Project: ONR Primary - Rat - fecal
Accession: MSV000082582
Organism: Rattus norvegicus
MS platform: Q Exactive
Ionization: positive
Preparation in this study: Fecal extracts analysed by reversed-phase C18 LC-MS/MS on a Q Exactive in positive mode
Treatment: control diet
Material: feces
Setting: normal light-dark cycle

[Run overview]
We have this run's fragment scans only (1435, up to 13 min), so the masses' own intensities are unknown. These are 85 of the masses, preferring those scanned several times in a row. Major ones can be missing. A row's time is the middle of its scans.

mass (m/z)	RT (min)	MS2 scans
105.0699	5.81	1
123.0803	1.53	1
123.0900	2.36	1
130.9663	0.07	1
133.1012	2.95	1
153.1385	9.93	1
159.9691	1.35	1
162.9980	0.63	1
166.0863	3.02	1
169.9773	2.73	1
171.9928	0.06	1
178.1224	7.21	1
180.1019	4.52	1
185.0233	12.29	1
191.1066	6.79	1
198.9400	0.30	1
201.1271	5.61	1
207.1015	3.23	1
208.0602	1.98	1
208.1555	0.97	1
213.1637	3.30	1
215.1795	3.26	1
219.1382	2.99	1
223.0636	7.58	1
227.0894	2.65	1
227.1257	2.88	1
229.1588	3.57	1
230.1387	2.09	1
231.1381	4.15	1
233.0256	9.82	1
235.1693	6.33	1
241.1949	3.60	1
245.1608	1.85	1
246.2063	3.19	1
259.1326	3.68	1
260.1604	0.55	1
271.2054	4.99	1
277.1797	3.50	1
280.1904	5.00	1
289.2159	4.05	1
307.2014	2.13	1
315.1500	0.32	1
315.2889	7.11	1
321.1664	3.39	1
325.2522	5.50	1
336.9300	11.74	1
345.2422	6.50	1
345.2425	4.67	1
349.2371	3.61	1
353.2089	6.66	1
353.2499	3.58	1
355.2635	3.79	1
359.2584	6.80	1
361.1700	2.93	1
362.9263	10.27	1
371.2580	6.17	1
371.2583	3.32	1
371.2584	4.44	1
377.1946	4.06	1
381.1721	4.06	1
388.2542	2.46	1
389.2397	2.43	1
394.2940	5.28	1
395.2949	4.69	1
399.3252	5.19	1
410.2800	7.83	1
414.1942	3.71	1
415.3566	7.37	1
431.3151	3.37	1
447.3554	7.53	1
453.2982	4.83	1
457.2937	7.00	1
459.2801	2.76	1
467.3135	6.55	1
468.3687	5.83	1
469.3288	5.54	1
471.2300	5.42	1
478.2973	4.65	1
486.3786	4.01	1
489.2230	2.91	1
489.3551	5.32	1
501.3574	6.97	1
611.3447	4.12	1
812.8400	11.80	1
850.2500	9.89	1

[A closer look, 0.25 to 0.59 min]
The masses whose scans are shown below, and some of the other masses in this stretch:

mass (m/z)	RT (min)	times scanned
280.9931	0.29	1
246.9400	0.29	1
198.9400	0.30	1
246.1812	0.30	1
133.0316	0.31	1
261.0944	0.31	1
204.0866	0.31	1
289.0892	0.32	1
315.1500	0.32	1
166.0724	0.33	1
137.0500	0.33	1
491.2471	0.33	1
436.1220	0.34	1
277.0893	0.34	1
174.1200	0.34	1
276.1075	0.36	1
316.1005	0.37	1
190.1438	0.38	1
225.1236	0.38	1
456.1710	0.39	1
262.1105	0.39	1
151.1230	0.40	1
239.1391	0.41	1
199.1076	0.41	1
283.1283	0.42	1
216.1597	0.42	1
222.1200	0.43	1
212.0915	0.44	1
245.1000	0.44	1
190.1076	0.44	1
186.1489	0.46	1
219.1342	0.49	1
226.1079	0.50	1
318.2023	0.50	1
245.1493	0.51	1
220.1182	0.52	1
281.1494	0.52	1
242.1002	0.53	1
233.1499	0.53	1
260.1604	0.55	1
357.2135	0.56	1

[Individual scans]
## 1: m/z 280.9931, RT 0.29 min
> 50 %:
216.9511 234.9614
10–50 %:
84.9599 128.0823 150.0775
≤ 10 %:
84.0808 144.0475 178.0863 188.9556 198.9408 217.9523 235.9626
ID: Likely inorganic or metal-containing ion. (p = 0.80)

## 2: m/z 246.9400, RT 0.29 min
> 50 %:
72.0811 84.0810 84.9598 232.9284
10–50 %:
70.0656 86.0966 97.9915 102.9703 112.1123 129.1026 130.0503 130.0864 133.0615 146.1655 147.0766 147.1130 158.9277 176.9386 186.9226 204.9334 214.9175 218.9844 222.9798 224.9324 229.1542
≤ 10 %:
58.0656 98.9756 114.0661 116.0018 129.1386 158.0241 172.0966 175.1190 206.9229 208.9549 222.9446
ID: Formula: undetermined. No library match.

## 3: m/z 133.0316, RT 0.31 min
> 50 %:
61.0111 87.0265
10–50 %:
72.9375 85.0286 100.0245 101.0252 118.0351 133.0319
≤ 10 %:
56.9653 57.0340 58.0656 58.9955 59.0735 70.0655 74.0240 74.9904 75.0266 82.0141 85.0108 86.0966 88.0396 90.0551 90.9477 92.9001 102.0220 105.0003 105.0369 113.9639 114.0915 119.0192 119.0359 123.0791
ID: Ion formula probably C5H9O2S+. (p = 0.69).
Peaks: 57.0340 C3H5O+ (C2H4OS lost); 58.9955 C2H3S+ (C3H6O2 lost); 61.0111 C2H5S+ (C3H4O2 lost); 75.0266 C3H7S+ (C2H2O2 lost); 85.0108 C4H5S+ (CH4O2 lost); 85.0286 C4H5O2+ (CH4S lost); 87.0265 C4H7S+ (CH2O2 lost); 105.0003 C3H5O2S+ (C2H4 lost); 105.0369 C4H9OS+ (CO lost); 133.0319 C5H9O2S+ (precursor)
Possible structures for C5H8O2S [M+H]+ (probability): 3-methylsulfanyloxolan-2-one, CSC1CCOC1=O, p=0.56; not listed, p=0.44

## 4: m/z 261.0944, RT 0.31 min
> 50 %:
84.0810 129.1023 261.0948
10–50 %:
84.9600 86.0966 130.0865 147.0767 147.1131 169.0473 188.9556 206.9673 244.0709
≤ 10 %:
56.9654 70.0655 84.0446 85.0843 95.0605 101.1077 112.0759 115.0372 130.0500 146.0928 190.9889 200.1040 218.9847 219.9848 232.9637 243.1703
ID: Fragments with one fitting formula: 130.0865 C6H12NO2+, 130.0500 C5H8NO3+, 129.1023 C6H13N2O+, 112.0759 C6H10NO+, 86.0966 C5H12N+, 84.0810 C5H10N+, 70.0655 C4H8N+. Often a marker: 86.0966 (leucine or isoleucine immonium), 84.0810 (lysine or pipecolate immonium); isomers are possible. Formula: undetermined. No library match.

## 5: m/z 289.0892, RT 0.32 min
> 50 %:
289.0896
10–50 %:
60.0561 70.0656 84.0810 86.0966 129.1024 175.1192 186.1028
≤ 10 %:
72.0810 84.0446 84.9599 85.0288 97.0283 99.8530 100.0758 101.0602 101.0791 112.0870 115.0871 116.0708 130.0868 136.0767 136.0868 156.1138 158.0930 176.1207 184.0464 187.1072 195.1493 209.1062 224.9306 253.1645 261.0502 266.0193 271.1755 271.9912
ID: Fragments with one fitting formula: 136.0868 C7H10N3+, 116.0708 C5H10NO2+, 115.0871 C5H11N2O+, 112.0870 C5H10N3+, 100.0758 C5H10NO+, 86.0966 C5H12N+, 84.0810 C5H10N+, 84.0446 C4H6NO+, 72.0810 C4H10N+, 70.0656 C4H8N+. Often a marker: 86.0966 (leucine or isoleucine immonium), 84.0810 (lysine or pipecolate immonium), 70.0656 (proline immonium); isomers are possible. Formula: undetermined. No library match.

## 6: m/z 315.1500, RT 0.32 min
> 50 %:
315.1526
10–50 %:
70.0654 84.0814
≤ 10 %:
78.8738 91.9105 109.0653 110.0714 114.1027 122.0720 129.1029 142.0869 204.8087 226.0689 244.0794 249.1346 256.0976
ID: Fragments with one fitting formula: 142.0869 C7H12NO2+, 129.1029 C6H13N2O+, 114.1027 C5H12N3+, 110.0714 C5H8N3+, 109.0653 C7H9O+, 84.0814 C5H10N+, 70.0654 C4H8N+. Often a marker: 110.0714 (histidine immonium), 84.0814 (lysine or pipecolate immonium), 70.0654 (proline immonium); isomers are possible. Formula: undetermined. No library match.

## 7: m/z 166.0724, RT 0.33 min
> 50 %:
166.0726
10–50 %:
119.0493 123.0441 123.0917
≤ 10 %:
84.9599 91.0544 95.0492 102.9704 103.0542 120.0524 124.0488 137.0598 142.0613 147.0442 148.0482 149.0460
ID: Ion formula probably C6H8N5O+.

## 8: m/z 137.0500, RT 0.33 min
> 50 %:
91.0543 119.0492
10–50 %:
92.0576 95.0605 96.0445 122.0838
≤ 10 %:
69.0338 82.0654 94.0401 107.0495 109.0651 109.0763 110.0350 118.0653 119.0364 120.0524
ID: Formula: undetermined. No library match.

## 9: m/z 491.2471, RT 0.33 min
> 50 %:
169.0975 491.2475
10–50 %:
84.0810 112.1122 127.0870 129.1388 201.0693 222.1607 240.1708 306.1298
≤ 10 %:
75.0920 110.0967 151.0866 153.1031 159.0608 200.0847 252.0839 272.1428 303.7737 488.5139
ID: Fragments with one fitting formula: 169.0975 C8H13N2O2+, 153.1031 C8H13N2O+, 129.1388 C7H17N2+, 127.0870 C6H11N2O+, 112.1122 C7H14N+, 110.0967 C7H12N+, 84.0810 C5H10N+, 75.0920 C3H11N2+. Often a marker: 84.0810 (lysine or pipecolate immonium); isomers are possible. Formula: undetermined. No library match.

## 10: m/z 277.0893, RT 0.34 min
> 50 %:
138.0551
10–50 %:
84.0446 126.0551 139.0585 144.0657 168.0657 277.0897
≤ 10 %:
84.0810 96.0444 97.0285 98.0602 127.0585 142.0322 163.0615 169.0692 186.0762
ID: Ion formula probably C9H18NaO8+. Another ion of the same compound would help confirm this. Some main peaks are unassigned, so the spectrum may be mixed.

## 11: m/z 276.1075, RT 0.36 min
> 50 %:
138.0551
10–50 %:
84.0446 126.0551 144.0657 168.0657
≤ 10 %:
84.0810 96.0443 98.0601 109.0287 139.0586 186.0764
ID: The ion is C11H18NO7+. (p = 1.00).
Peaks: 84.0446 C4H6NO+; 96.0443 C5H6NO+; 98.0601 C5H8NO+; 126.0551 C6H8NO2+; 138.0551 C7H8NO2+; 144.0657 C6H10NO3+; 168.0657 C8H10NO3+; 186.0764 C8H12NO4+ (C3H6O3 lost)

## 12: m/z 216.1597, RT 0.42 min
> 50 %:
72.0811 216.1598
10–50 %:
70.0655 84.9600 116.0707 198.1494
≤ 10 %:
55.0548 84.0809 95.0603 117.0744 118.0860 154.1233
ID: Ion C11H22NO3+, likely [M+H]+ of C11H21NO3; structure open. (p = 0.85). Likely class: Carboxylic acids and derivatives.
Peaks: 55.0548 C4H7+; 70.0655 C4H8N+; 72.0811 C4H10N+; 84.0809 C5H10N+; 116.0707 C5H10NO2+; 154.1233 C9H16NO+ (C2H6O2 lost); 198.1494 C11H20NO2+ (H2O lost); 216.1598 C11H22NO3+ (precursor)

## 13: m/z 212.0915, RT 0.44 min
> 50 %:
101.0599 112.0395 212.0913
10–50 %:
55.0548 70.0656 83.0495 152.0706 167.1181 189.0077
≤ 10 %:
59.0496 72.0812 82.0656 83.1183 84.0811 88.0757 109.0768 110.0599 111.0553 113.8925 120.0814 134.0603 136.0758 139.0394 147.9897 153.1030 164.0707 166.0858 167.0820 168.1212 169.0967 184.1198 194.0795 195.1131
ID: Ion C10H14NO4+, likely [M+H]+ of C10H13NO4; structure open. (p = 0.82).
Peaks: 55.0548 C4H7+; 70.0656 C4H8N+; 72.0812 C4H10N+; 82.0656 C5H8N+; 83.0495 C5H7O+; 84.0811 C5H10N+; 88.0757 C4H10NO+; 101.0599 C5H9O2+; 112.0395 C5H6NO2+; 120.0814 C8H10N+ (C2H4O4 lost); 134.0603 C8H8NO+ (C2H6O3 lost); 136.0758 C8H10NO+ (C2H4O3 lost); 152.0706 C8H10NO2+ (C2H4O2 lost); 166.0858 C9H12NO2+ (CH2O2 lost); 212.0913 C10H14NO4+ (precursor)

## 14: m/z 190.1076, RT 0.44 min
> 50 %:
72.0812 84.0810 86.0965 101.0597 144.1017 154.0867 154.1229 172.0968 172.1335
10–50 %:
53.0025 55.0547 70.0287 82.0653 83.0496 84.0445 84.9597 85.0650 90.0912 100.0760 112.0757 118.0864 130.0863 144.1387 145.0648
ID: The ion is C8H16NO4+. (p = 1.00).
Peaks: 53.0025 C3HO+; 55.0547 C4H7+; 70.0287 C3H4NO+; 72.0812 C4H10N+; 82.0653 C5H8N+; 83.0496 C5H7O+; 84.0445 C4H6NO+; 84.0810 C5H10N+; 85.0650 C5H9O+; 86.0965 C5H12N+; 90.0912 C4H12NO+; 100.0760 C5H10NO+ (C3H6O3 lost); 101.0597 C5H9O2+ (C3H7NO2 lost); 112.0757 C6H10NO+ (C2H6O3 lost); 118.0864 C5H12NO2+ (C3H4O2 lost); 130.0863 C6H12NO2+ (C2H4O2 lost); 144.1017 C7H14NO2+ (CH2O2 lost); 154.0867 C8H12NO2+ (2 H2O lost); 172.0968 C8H14NO3+ (H2O lost)

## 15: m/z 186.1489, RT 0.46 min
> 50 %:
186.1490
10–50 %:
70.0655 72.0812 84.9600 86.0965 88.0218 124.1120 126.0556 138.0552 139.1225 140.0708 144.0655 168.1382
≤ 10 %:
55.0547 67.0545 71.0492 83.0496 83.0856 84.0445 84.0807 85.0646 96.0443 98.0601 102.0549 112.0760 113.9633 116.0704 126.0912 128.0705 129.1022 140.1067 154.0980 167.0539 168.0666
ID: Ion C10H20NO2+, likely [M+H]+ of C10H19NO2; structure open.

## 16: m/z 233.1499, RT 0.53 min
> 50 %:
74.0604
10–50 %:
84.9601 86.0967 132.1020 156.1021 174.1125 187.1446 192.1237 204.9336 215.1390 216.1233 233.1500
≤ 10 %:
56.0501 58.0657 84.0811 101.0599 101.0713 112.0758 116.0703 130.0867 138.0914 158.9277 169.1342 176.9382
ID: Ion C10H21N2O4+, likely [M+H]+ of C10H20N2O4; structure open. (p = 0.97). Likely class: Carboxylic acids and derivatives.
Peaks: 56.0501 C3H6N+; 58.0657 C3H8N+; 74.0604 C3H8NO+; 84.0811 C5H10N+; 86.0967 C5H12N+; 101.0713 C4H9N2O+; 112.0758 C6H10NO+; 116.0703 C5H10NO2+; 132.1020 C6H14NO2+; 156.1021 C8H14NO2+ (C2H7NO2 lost); 174.1125 C8H16NO3+ (C2H5NO lost); 187.1446 C9H19N2O2+ (CH2O2 lost); 192.1237 C8H18NO4+ (C2H3N lost); 215.1390 C10H19N2O3+ (H2O lost); 216.1233 C10H18NO4+ (NH3 lost); 233.1500 C10H21N2O4+ (precursor)

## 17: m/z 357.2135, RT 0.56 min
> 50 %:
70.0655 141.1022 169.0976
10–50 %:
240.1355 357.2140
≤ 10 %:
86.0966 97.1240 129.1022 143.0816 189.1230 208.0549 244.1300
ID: Ion C16H29N4O5+, likely [M+H]+ of C16H28N4O5; structure open. (p = 1.00). Likely class: Polypeptides.
Peaks: 70.0655 C4H8N+; 86.0966 C5H12N+; 129.1022 C6H13N2O+; 141.1022 C7H13N2O+; 143.0816 C6H11N2O2+; 169.0976 C8H13N2O2+; 189.1230 C8H17N2O3+; 240.1355 C11H18N3O3+; 244.1300 C10H18N3O4+; 357.2140 C16H29N4O5+ (precursor)
Possible structures for C16H28N4O5 [M+H]+ (probability): CC(NC(=O)C(C)NC(=O)C1CCCN1)C(=O)NC(C(=O)O)C(C)C (in silico), p=0.22; not listed, p=0.78

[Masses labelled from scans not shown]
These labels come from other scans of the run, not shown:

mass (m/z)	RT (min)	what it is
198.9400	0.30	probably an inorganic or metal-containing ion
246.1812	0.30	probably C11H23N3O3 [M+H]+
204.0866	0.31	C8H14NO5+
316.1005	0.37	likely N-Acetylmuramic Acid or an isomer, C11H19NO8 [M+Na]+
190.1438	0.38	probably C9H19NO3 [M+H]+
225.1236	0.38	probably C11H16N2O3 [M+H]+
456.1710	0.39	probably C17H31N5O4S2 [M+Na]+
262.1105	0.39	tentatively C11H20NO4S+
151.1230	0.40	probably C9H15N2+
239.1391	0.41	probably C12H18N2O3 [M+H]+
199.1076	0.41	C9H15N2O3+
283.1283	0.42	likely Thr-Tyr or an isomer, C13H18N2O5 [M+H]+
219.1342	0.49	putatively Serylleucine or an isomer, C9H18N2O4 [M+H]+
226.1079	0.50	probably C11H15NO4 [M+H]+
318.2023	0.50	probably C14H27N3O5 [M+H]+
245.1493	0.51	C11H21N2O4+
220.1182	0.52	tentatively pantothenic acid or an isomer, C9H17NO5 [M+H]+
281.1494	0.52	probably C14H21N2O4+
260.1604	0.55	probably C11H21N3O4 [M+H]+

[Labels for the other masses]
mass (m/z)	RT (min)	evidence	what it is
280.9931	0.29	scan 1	probably an inorganic or metal-containing ion
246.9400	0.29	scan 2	no label
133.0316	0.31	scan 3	tentatively C5H9O2S+
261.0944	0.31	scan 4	no label
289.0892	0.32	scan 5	no label
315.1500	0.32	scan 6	no label
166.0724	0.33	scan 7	tentatively C6H8N5O+
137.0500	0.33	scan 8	no label
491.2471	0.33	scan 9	no label
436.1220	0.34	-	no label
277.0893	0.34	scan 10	tentatively C9H18NaO8+ (the spectrum may be mixed)
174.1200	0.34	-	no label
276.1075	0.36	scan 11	C11H18NO7+
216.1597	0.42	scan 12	probably C11H21NO3 [M+H]+
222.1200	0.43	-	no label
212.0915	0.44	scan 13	probably C10H13NO4 [M+H]+
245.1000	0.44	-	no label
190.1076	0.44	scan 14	C8H16NO4+
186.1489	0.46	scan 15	probably C10H19NO2 [M+H]+
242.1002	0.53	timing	probably [M+Na]+ of the molecule that gives 220.1182 (tentatively pantothenic acid or an isomer)
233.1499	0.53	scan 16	probably C10H20N2O4 [M+H]+
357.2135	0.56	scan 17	probably C16H28N4O5 [M+H]+

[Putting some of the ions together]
- At 0.52 min, 2 masses probably come from one molecule, tentatively pantothenic acid or an isomer (C9H17NO5): 220.1182 [M+H]+ and 242.1002 [M+Na]+.